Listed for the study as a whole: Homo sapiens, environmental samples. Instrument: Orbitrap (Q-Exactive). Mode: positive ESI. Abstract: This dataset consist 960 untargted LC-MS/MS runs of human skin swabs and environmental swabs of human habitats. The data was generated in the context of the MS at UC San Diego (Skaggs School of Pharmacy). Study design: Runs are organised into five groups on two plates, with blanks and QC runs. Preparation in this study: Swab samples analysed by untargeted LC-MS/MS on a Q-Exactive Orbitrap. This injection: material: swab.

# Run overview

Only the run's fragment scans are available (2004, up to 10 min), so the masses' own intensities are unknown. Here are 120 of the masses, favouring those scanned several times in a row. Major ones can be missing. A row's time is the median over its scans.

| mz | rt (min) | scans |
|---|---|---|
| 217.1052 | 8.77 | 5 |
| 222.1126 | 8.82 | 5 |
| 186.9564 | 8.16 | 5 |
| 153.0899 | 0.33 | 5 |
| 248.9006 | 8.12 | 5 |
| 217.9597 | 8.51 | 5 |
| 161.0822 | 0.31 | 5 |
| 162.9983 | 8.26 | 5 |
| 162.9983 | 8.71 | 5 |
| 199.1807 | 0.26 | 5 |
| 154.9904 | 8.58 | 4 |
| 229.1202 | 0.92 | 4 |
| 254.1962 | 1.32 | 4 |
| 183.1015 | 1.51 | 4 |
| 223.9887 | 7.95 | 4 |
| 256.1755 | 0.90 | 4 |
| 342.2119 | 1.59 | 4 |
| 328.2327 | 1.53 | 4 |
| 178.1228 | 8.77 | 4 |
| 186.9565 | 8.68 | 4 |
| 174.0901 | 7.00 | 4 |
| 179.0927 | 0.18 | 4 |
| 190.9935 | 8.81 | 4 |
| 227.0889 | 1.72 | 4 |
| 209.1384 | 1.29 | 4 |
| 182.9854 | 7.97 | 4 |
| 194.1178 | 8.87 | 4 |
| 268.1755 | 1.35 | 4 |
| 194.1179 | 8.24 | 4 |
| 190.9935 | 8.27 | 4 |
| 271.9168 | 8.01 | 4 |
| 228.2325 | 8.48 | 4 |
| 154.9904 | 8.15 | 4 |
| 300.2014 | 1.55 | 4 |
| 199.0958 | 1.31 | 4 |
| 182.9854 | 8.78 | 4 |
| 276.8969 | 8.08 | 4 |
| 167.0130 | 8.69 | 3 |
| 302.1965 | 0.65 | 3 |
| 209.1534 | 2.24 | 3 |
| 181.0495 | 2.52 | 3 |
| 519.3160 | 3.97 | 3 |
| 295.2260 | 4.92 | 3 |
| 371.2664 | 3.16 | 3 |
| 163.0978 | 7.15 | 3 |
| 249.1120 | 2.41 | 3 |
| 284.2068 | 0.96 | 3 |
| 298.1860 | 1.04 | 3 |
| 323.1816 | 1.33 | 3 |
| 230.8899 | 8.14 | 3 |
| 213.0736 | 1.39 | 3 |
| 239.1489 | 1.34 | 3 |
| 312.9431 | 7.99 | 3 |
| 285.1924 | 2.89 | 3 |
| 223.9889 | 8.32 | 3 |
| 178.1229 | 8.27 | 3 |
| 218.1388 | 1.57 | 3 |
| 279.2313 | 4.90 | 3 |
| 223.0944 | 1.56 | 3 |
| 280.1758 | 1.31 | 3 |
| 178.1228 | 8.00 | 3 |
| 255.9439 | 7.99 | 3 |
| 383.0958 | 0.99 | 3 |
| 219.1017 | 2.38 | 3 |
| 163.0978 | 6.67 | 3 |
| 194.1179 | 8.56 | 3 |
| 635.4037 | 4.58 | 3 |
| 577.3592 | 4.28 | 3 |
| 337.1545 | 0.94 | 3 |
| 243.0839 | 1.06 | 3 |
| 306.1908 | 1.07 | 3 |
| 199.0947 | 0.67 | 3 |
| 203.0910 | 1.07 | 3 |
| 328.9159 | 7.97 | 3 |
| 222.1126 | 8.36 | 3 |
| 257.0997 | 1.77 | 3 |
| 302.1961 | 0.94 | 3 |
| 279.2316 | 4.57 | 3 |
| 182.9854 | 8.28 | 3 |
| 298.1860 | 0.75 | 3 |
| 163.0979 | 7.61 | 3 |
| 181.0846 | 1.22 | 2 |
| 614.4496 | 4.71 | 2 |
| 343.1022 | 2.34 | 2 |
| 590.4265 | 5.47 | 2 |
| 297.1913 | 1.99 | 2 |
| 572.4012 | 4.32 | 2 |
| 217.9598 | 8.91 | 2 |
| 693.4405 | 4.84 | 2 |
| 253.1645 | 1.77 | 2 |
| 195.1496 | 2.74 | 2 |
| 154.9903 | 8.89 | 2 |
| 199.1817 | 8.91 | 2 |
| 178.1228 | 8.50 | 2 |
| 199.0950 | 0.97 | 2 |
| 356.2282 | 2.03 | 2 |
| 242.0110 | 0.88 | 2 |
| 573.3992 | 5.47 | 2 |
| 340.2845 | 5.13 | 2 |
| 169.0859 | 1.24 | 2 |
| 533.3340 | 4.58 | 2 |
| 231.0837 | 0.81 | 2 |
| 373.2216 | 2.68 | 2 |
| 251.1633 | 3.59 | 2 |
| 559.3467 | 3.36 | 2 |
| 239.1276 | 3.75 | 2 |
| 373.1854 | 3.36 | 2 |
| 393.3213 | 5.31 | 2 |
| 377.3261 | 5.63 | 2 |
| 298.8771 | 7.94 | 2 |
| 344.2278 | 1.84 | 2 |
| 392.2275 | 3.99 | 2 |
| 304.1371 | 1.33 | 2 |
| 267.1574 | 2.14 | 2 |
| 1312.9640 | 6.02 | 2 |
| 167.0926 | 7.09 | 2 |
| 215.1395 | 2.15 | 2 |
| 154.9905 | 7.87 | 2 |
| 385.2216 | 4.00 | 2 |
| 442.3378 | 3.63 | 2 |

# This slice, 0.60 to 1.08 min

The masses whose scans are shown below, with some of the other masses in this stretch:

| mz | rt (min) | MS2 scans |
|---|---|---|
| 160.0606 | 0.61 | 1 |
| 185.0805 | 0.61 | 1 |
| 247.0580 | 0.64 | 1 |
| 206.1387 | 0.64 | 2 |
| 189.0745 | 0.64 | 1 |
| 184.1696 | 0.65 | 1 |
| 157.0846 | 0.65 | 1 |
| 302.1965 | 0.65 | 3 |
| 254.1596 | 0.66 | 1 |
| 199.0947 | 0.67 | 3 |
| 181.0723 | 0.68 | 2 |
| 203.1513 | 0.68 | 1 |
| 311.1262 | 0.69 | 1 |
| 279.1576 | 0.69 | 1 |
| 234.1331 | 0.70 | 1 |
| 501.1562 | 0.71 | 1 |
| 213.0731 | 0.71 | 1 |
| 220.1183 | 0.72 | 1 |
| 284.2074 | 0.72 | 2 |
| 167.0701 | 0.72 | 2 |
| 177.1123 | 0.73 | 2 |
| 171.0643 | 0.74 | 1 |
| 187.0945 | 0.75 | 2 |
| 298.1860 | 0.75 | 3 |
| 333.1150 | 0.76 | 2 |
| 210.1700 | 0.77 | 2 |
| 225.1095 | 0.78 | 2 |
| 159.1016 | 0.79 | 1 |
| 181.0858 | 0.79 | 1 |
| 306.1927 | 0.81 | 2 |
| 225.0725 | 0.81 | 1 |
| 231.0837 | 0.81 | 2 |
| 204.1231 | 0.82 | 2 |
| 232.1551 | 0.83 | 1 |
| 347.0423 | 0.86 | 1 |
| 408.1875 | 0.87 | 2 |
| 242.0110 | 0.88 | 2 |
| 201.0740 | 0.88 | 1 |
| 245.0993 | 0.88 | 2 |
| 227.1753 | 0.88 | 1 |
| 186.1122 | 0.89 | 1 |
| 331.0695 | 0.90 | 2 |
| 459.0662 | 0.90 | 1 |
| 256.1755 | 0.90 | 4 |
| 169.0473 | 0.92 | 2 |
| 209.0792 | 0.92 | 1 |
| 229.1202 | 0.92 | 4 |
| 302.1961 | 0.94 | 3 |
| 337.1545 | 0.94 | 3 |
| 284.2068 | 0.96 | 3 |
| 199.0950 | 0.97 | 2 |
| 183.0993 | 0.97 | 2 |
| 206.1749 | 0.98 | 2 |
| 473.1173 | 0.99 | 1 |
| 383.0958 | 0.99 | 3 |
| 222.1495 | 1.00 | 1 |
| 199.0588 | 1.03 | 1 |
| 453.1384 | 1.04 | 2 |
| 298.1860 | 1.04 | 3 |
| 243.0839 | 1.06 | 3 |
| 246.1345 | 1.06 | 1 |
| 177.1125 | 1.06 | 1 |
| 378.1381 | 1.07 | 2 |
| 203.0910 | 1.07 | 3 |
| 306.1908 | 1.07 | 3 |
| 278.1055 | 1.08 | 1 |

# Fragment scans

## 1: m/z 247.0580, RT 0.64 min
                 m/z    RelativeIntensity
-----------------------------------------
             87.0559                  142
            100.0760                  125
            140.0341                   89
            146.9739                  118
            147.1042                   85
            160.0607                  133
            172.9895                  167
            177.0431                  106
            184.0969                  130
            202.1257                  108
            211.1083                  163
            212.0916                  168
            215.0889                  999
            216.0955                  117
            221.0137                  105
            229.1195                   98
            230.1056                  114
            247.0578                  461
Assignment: Tentative composition C8H16KO6+. Another ion of the same compound would help confirm this. Some main peaks are unassigned, so the spectrum may be mixed.

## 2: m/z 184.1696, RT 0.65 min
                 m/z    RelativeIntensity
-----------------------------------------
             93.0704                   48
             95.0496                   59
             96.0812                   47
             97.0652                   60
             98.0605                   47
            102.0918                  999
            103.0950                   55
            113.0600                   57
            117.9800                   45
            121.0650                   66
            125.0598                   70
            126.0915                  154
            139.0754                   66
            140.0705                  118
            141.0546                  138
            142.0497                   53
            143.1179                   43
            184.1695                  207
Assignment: Likely formula C11H21NO ([M+H]+, ion C11H22NO+). Estimated probability 0.72.
Assigned peaks: 184.1695: C11H22NO+ precursor; 126.0915: C7H12NO+ (loss of C4H10); 102.0918: C5H12NO+ (loss of C6H10); 98.0605: C5H8NO+ (loss of C6H14); 97.0652: C6H9O+ (loss of C5H13N); 96.0812: C6H10N+ (loss of C5H12O); 95.0496: C6H7O+; 93.0704: C7H9+

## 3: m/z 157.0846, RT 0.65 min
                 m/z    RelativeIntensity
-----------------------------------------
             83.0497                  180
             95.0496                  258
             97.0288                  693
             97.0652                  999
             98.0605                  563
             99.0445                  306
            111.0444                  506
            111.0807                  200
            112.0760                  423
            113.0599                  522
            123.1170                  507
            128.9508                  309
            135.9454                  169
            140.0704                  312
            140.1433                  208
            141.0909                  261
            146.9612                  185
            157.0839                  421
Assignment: Losses from the precursor: CH2O2 to 111.0807. Low-mass fragments fit 99.0445 C5H7O2+, 98.0605 C5H8NO+, 97.0652 C6H9O+, 97.0288 C5H5O2+, 95.0496 C6H7O+, 83.0497 C5H7O+.

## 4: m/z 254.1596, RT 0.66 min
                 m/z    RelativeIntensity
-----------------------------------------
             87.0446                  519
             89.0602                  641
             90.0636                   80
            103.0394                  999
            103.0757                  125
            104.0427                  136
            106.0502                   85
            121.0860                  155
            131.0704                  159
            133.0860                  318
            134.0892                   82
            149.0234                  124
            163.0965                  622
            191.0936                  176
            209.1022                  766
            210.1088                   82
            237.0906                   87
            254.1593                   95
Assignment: Likely formula C10H20O6 ([M+NH4]+, ion C10H24NO6+). Estimated probability 0.89.
Assigned peaks: 254.1593: C10H24NO6+ precursor; 209.1022: C8H17O6+ (loss of C2H7N); 163.0965: C7H15O4+ (loss of C3H9NO2); 131.0704: C6H11O3+; 121.0860: C5H13O3+; 103.0757: C5H11O2+; 103.0394: C4H7O3+; 89.0602: C4H9O2+; 87.0446: C4H7O2+

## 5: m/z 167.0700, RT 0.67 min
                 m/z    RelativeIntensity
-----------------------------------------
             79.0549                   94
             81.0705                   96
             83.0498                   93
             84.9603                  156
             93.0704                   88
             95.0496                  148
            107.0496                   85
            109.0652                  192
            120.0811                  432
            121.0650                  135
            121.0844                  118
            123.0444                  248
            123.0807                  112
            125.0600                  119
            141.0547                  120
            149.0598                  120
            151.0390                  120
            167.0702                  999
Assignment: Losses from the precursor: H2O to 149.0598, C2H2O to 125.0600, CO2 to 123.0807, CH2O2 to 121.0650. Low-mass fragments fit 107.0496 C7H7O+, 95.0496 C6H7O+, 93.0704 C7H9+, 83.0498 C5H7O+, 81.0705 C6H9+, 79.0549 C6H7+.

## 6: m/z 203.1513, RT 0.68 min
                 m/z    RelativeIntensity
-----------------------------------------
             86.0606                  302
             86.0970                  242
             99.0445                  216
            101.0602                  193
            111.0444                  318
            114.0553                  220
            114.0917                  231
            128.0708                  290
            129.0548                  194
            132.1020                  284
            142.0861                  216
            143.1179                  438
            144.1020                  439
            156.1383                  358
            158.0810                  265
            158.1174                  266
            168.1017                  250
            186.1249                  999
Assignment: Formula candidates: C8H19N4O2+, score 0.84. The first would be C8H18N4O2 as [M+H]+. If C8H19N4O2+: fragment formulas: 186.1249 C8H16N3O2+, 144.1020 C7H14NO2+, 143.1179 C7H15N2O+, 142.0861 C7H12NO2+, 132.1020 C6H14NO2+, 128.0708 C6H10NO2+, 114.0917 C6H12NO+, 114.0553 C5H8NO2+, 111.0444 C6H7O2+, 101.0602 C5H9O2+, 99.0445 C5H7O2+, 86.0970 C5H12N+, 86.0606 C4H8NO+. Losses from the precursor: NH3 to 186.1249.

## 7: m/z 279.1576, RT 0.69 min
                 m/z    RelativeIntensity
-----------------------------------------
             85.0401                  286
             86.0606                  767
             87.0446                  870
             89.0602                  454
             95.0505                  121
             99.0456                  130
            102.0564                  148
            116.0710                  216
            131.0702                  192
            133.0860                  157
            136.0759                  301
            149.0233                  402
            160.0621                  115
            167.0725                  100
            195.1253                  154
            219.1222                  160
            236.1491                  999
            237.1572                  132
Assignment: Tentative composition C16H23O4+. This scan alone may not settle the call. Some main peaks are unassigned, so the spectrum may be mixed.

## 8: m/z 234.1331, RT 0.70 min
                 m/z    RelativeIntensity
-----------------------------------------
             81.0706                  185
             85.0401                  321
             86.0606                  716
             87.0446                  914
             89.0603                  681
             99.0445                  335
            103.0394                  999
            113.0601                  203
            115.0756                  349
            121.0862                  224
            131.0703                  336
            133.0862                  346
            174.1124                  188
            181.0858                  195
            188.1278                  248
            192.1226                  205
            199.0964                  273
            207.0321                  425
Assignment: Likely formula C10H19NO5 ([M+H]+, ion C10H20NO5+). Estimated probability 0.76.
Assigned peaks: 199.0964: C10H15O4+ (loss of H2O + NH3); 192.1226: C8H18NO4+ (loss of C2H2O); 188.1278: C9H18NO3+ (loss of CH2O2); 181.0858: C10H13O3+ (loss of 2 H2O + NH3); 174.1124: C8H16NO3+ (loss of C2H4O2); 131.0703: C6H11O3+; 121.0862: C5H13O3+; 115.0756: C6H11O2+; 113.0601: C6H9O2+; 103.0394: C4H7O3+; 99.0445: C5H7O2+; 89.0603: C4H9O2+; 87.0446: C4H7O2+; 86.0606: C4H8NO+; 81.0706: C6H9+

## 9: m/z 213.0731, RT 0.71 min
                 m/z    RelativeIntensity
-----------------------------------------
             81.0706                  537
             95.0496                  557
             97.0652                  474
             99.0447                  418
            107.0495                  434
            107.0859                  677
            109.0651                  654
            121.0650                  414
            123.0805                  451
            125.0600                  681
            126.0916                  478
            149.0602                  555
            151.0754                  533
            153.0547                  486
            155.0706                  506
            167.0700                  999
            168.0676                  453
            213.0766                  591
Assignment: Low-mass fragments fit 99.0447 C5H7O2+, 97.0652 C6H9O+, 81.0706 C6H9+.

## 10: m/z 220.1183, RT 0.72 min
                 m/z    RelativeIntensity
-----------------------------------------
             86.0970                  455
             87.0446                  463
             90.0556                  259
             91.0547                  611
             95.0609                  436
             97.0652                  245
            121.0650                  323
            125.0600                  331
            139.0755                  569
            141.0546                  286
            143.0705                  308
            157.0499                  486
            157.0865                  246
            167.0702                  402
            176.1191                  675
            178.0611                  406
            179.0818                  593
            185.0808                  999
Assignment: Tentative composition C9H18NO5+. Estimated probability 0.90.
Assigned peaks: 185.0808: C9H13O4+ (loss of H2O + NH3); 167.0702: C9H11O3+ (loss of 2 H2O + NH3); 157.0865: C8H13O3+ (loss of CH5NO2); 157.0499: C7H9O4+; 143.0705: C7H11O3+ (loss of C2H7NO2); 141.0546: C7H9O3+; 139.0755: C8H11O2+; 125.0600: C7H9O2+; 121.0650: C8H9O+; 97.0652: C6H9O+; 91.0547: C7H7+; 90.0556: C3H8NO2+; 87.0446: C4H7O2+; 86.0970: C5H12N+

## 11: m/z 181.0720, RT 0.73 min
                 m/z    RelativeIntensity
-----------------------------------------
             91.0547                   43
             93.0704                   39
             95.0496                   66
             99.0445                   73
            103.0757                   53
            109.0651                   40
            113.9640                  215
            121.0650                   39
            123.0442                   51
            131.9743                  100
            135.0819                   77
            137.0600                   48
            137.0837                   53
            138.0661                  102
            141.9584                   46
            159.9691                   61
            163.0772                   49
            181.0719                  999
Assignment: Tentative composition C7H9N4O2+.

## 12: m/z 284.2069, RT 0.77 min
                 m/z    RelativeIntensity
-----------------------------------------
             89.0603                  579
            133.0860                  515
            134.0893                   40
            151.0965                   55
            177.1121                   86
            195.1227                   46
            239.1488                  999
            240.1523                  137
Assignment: [M+NH4]+ of C12H26O6; best candidate, uncertain: 3,6,9,12,15-Pentaoxaheptadecan-1-ol, CCOCCOCCOCCOCCOCCO. Estimated probability 0.55. Class: Organooxygen compounds.
Assigned peaks: 239.1488: C10H23O6+ (loss of C2H7N); 195.1227: C8H19O5+ (loss of C4H11NO); 151.0965: C6H15O4+; 89.0603: C4H9O2+
Candidates for C12H26O6 [M+NH4]+, with the chance of each: 3,6,9,12,15-Pentaoxaheptadecan-1-ol, CCOCCOCCOCCOCCOCCO: 0.55; other: 0.45

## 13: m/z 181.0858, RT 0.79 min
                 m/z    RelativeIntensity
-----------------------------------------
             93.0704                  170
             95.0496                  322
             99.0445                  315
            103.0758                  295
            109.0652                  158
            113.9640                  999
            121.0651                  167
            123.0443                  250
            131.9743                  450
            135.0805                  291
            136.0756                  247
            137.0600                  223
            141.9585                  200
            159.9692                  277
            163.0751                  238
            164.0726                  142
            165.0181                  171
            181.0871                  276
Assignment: Tentative composition C10H13O3+.

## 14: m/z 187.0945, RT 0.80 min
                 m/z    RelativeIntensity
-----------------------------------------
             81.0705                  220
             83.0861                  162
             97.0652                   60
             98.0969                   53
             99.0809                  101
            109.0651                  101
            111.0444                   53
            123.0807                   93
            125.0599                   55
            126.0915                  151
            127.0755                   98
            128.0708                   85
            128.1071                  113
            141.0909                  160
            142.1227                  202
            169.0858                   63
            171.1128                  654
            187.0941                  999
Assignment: No annotation.

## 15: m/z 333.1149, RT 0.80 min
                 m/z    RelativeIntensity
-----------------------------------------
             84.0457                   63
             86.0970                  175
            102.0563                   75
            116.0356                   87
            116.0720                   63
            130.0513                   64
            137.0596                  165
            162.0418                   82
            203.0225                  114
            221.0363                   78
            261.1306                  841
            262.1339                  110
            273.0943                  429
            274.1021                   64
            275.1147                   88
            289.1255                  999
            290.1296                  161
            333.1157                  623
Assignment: Losses from the precursor: CO2 to 289.1255, C2H4O2 to 273.0943. Low-mass fragments fit 86.0970 C5H12N+. Possible markers: 86.0970 (leucine or isoleucine immonium).

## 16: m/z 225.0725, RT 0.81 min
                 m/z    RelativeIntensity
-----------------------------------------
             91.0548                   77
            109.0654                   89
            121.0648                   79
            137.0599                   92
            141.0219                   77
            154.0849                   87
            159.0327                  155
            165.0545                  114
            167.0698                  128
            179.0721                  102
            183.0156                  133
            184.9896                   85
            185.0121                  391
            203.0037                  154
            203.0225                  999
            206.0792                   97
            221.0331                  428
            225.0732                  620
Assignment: Tentative composition C9H14NaO5+. Another ion of the same compound would help confirm this. Some main peaks are unassigned, so the spectrum may be mixed.

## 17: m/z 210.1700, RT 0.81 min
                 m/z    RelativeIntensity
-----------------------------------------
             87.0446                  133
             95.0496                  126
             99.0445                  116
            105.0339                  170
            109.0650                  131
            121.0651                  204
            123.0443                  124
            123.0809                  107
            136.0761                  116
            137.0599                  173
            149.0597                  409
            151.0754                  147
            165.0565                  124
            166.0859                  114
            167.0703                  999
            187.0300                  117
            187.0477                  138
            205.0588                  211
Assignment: Unknown.

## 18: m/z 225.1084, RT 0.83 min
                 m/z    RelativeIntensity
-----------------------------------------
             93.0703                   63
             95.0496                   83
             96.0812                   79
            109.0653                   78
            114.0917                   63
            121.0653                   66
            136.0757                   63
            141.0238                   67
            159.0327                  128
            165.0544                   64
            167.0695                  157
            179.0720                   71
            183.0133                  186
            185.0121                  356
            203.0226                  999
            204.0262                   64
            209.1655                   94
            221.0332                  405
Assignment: Unassigned.

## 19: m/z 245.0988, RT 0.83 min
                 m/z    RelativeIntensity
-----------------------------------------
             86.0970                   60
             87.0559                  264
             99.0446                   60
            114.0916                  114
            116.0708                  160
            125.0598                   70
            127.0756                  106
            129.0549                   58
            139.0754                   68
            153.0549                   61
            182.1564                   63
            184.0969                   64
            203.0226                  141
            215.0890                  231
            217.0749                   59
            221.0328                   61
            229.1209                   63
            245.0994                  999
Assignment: Losses from the precursor: CH2O to 215.0890.

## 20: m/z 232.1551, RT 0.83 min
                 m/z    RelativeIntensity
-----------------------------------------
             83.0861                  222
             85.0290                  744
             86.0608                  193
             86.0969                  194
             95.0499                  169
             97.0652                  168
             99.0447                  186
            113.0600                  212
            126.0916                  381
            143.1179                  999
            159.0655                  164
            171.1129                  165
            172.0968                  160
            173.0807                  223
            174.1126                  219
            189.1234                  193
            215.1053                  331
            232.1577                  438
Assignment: Tentative composition C11H22NO4+. This scan alone may not settle the call. Estimated probability 0.89.
Assigned peaks: 232.1577: C11H22NO4+ precursor; 174.1126: C8H16NO3+ (loss of C3H6O); 173.0807: C8H13O4+ (loss of C3H9N); 172.0968: C8H14NO3+ (loss of C3H8O); 159.0655: C7H11O4+ (loss of C4H11N); 126.0916: C7H12NO+; 113.0600: C6H9O2+; 99.0447: C5H7O2+; 97.0652: C6H9O+; 95.0499: C6H7O+; 86.0969: C5H12N+; 86.0608: C4H8NO+; 85.0290: C4H5O2+; 83.0861: C6H11+

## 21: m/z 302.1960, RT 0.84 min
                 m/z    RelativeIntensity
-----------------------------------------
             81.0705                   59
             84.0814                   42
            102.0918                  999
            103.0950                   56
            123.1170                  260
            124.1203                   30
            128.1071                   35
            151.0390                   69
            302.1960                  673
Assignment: [M+H]+ of C15H27NO5; best candidate, uncertain: CC1(C)CC(OC(=O)CCC(=O)O)CC(C)(C)N1CCO. Estimated probability 0.65.
Assigned peaks: 302.1960: C15H28NO5+ precursor; 151.0390: C8H7O3+; 123.1170: C9H15+; 102.0918: C5H12NO+; 84.0814: C5H10N+; 81.0705: C6H9+
Candidates for C15H27NO5 [M+H]+, with the chance of each: CC1(C)CC(OC(=O)CCC(=O)O)CC(C)(C)N1CCO: 0.65; CC1(C)CC(O)CC(C)(C)N1CCOC(=O)CCC(=O)O: 0.05; CCON1C(C)(C)CC(OC(=O)CCC(=O)O)CC1(C)C: 0.04; CC(O)N1C(C)(C)CC(OC(=O)CCC(=O)O)CC1(C)C: 0.03; other: 0.23

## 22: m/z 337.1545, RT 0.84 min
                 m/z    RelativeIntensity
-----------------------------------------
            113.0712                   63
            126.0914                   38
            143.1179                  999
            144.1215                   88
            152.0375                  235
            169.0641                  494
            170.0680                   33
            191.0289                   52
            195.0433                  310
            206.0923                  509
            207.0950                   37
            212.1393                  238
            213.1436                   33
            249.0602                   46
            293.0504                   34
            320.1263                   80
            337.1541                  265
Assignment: Formula candidates: C12H25N4O5S+, score 0.41. Low-mass fragments fit 113.0712 C5H9N2O+.

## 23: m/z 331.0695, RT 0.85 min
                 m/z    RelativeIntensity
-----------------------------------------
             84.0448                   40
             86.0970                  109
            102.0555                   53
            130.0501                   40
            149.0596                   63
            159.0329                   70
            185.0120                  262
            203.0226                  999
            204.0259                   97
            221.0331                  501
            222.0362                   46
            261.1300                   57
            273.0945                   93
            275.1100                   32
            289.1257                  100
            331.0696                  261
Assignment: Formula candidates: C12H16N2O7P+, score 0.19. Losses from the precursor: C6H10O4 to 185.0120. Low-mass fragments fit 102.0555 C4H8NO2+, 86.0970 C5H12N+.

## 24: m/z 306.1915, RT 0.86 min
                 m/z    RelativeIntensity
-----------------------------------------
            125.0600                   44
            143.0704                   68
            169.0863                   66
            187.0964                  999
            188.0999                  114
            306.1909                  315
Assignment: Formula candidates: C14H28NO6+, score 0.60. If C14H28NO6+: assigned ions: 187.0964 C9H15O4+, 143.0704 C7H11O3+, 125.0600 C7H9O2+.

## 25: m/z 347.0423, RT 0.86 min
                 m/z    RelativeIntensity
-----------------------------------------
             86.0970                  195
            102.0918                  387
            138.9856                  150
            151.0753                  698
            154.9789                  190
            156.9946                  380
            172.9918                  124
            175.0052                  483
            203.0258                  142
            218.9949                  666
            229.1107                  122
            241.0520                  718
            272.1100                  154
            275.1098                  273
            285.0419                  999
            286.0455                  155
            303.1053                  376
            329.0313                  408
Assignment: Losses from the precursor: H2O to 329.0313. Low-mass fragments fit 102.0918 C5H12NO+, 86.0970 C5H12N+. Possible markers: 86.0970 (leucine or isoleucine immonium).

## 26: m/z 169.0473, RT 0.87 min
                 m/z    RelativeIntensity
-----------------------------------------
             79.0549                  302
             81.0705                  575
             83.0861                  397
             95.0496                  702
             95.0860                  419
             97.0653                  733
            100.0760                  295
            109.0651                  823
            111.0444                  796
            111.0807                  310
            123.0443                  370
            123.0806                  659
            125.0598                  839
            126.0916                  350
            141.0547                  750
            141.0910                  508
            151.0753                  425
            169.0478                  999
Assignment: Likely formula C6H10O4 ([M+Na]+, ion C6H10NaO4+).

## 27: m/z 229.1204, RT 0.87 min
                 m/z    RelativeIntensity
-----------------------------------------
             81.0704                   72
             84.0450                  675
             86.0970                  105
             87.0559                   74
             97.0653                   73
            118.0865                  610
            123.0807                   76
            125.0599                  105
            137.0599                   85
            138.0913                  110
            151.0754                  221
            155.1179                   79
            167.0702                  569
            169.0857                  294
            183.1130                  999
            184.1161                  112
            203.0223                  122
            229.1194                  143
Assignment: Low-mass fragments fit 118.0865 C5H12NO2+, 97.0653 C6H9O+, 87.0559 C3H7N2O+, 86.0970 C5H12N+, 84.0450 C4H6NO+, 81.0704 C6H9+. Possible markers: 84.0450 (glutamate or glutamine fragment).

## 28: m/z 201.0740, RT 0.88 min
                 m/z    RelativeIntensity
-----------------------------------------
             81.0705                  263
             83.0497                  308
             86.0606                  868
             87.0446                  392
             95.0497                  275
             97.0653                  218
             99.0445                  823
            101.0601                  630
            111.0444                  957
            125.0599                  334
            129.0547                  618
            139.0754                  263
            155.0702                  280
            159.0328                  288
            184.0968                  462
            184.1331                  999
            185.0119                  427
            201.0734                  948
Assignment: Tentative composition C7H14NaO5+. This spectrum alone may not be enough to confirm it. Estimated probability 0.73.
Assigned peaks: 201.0734: C7H14NaO5+ precursor; 129.0547: C6H9O3+; 125.0599: C7H9O2+; 111.0444: C6H7O2+; 101.0601: C5H9O2+; 99.0445: C5H7O2+; 97.0653: C6H9O+; 95.0497: C6H7O+; 87.0446: C4H7O2+; 83.0497: C5H7O+; 81.0705: C6H9+

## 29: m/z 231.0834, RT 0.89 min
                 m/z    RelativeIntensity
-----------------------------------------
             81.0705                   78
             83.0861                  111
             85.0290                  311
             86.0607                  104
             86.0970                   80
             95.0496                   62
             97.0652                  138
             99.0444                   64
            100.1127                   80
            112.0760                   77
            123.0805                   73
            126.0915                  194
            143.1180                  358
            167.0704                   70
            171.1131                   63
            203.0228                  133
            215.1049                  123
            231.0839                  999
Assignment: Low-mass fragments fit 95.0496 C6H7O+, 81.0705 C6H9+.

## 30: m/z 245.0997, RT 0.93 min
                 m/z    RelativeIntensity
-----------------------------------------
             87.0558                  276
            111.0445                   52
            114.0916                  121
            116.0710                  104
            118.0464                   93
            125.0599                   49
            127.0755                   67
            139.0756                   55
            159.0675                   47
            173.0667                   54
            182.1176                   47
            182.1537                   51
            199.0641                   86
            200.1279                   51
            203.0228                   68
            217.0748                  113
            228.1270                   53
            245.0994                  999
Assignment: Tentative composition C9H18NaO6+. This spectrum alone may not be enough to confirm it.

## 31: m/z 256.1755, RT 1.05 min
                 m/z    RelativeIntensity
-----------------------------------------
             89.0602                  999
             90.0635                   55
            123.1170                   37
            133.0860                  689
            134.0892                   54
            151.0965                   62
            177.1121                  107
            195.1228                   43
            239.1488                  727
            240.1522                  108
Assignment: Best structure, with high confidence: pentaethylene glycol, OCCOCCOCCOCCOCCO (C10H22O6, [M+NH4]+). Estimated probability 0.91. Class: Organooxygen compounds.
Assigned peaks: 239.1488: C10H23O6+ (loss of NH3); 195.1228: C8H19O5+ (loss of C2H7NO); 151.0965: C6H15O4+; 89.0602: C4H9O2+
Candidates for C10H22O6 [M+NH4]+, with the chance of each: pentaethylene glycol, OCCOCCOCCOCCOCCO: 0.91; other: 0.09

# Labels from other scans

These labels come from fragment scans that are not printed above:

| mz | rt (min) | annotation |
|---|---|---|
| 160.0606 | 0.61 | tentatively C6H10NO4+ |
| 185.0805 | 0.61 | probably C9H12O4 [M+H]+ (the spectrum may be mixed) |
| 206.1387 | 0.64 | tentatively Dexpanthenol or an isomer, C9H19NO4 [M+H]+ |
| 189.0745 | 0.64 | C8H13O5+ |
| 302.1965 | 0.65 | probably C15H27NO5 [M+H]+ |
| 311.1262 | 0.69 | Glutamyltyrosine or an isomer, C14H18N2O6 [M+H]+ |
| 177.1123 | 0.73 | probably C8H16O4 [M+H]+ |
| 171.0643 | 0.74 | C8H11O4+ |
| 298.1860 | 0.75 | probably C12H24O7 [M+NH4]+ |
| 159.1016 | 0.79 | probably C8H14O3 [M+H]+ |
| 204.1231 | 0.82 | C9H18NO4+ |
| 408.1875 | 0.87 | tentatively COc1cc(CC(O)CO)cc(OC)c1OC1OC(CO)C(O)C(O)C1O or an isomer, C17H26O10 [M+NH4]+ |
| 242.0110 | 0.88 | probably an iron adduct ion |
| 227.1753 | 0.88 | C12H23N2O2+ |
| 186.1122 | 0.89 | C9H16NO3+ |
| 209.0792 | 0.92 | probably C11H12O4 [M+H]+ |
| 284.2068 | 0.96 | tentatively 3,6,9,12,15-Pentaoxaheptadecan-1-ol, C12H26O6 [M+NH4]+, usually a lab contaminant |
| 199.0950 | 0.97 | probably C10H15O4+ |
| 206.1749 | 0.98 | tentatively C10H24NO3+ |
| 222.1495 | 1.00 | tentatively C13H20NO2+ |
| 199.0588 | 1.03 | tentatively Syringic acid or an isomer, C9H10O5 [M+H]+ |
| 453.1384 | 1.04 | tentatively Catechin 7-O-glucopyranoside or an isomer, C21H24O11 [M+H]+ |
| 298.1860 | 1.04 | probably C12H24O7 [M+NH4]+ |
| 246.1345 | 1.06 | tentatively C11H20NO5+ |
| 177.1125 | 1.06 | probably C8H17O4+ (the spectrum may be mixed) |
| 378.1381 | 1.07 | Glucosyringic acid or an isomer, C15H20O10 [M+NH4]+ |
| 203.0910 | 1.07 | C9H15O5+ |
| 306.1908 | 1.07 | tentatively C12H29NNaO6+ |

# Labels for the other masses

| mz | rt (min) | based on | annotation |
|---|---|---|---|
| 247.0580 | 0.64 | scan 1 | tentatively C8H16KO6+ (the spectrum may be mixed) |
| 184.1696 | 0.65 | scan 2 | probably C11H21NO [M+H]+ |
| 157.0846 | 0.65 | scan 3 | unlabelled |
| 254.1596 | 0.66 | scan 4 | probably C10H20O6 [M+NH4]+ |
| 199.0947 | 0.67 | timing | probably [M+Na]+ of the molecule that gives 177.1123 (C8H16O4) |
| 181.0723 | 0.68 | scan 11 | tentatively C7H9N4O2+ |
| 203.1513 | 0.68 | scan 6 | unlabelled |
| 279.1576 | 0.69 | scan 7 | tentatively C16H23O4+ (the spectrum may be mixed) |
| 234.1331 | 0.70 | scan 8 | probably C10H19NO5 [M+H]+ |
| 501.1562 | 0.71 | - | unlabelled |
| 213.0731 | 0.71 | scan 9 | unlabelled |
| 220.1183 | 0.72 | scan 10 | tentatively C9H18NO5+ |
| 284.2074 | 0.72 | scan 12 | tentatively 3,6,9,12,15-Pentaoxaheptadecan-1-ol, C12H26O6 [M+NH4]+, usually a lab contaminant |
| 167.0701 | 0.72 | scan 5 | unlabelled |
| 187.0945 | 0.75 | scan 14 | unlabelled |
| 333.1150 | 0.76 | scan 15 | unlabelled |
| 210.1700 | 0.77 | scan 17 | unlabelled |
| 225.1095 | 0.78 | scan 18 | unlabelled |
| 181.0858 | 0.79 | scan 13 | tentatively C10H13O3+ |
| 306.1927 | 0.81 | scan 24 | unlabelled |
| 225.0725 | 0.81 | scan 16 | tentatively C9H14NaO5+ (the spectrum may be mixed) |
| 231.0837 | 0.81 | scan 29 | unlabelled |
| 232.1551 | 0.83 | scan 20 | tentatively C11H22NO4+ |
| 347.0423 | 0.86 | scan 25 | unlabelled |
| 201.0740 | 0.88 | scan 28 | tentatively C7H14NaO5+ |
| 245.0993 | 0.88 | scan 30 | tentatively C9H18NaO6+ |
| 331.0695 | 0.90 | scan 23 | unlabelled |
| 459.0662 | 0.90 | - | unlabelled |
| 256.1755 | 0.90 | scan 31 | pentaethylene glycol, C10H22O6 [M+NH4]+, usually a lab contaminant |
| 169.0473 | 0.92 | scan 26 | probably C6H10O4 [M+Na]+ |
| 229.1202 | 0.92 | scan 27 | unlabelled |
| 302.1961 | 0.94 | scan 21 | tentatively CC1(C)CC(OC(=O)CCC(=O)O)CC(C)(C)N1CCO, C15H27NO5 [M+H]+, usually a lab contaminant |
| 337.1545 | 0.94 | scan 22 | unlabelled |
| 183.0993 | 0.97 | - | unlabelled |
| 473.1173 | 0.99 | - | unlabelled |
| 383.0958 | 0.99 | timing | probably [M+Na]+ of the molecule that gives 378.1381 (Glucosyringic acid or an isomer) |
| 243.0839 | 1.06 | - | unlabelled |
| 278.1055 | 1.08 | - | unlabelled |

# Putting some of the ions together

- At 0.73 min, 2 masses probably come from one molecule, C8H16O4: 177.1123 [M+H]+ and 199.0947 [M+Na]+.
- At 1.07 min, 2 masses probably come from one molecule, Glucosyringic acid or an isomer (C15H20O10): 378.1381 [M+NH4]+ and 383.0958 [M+Na]+.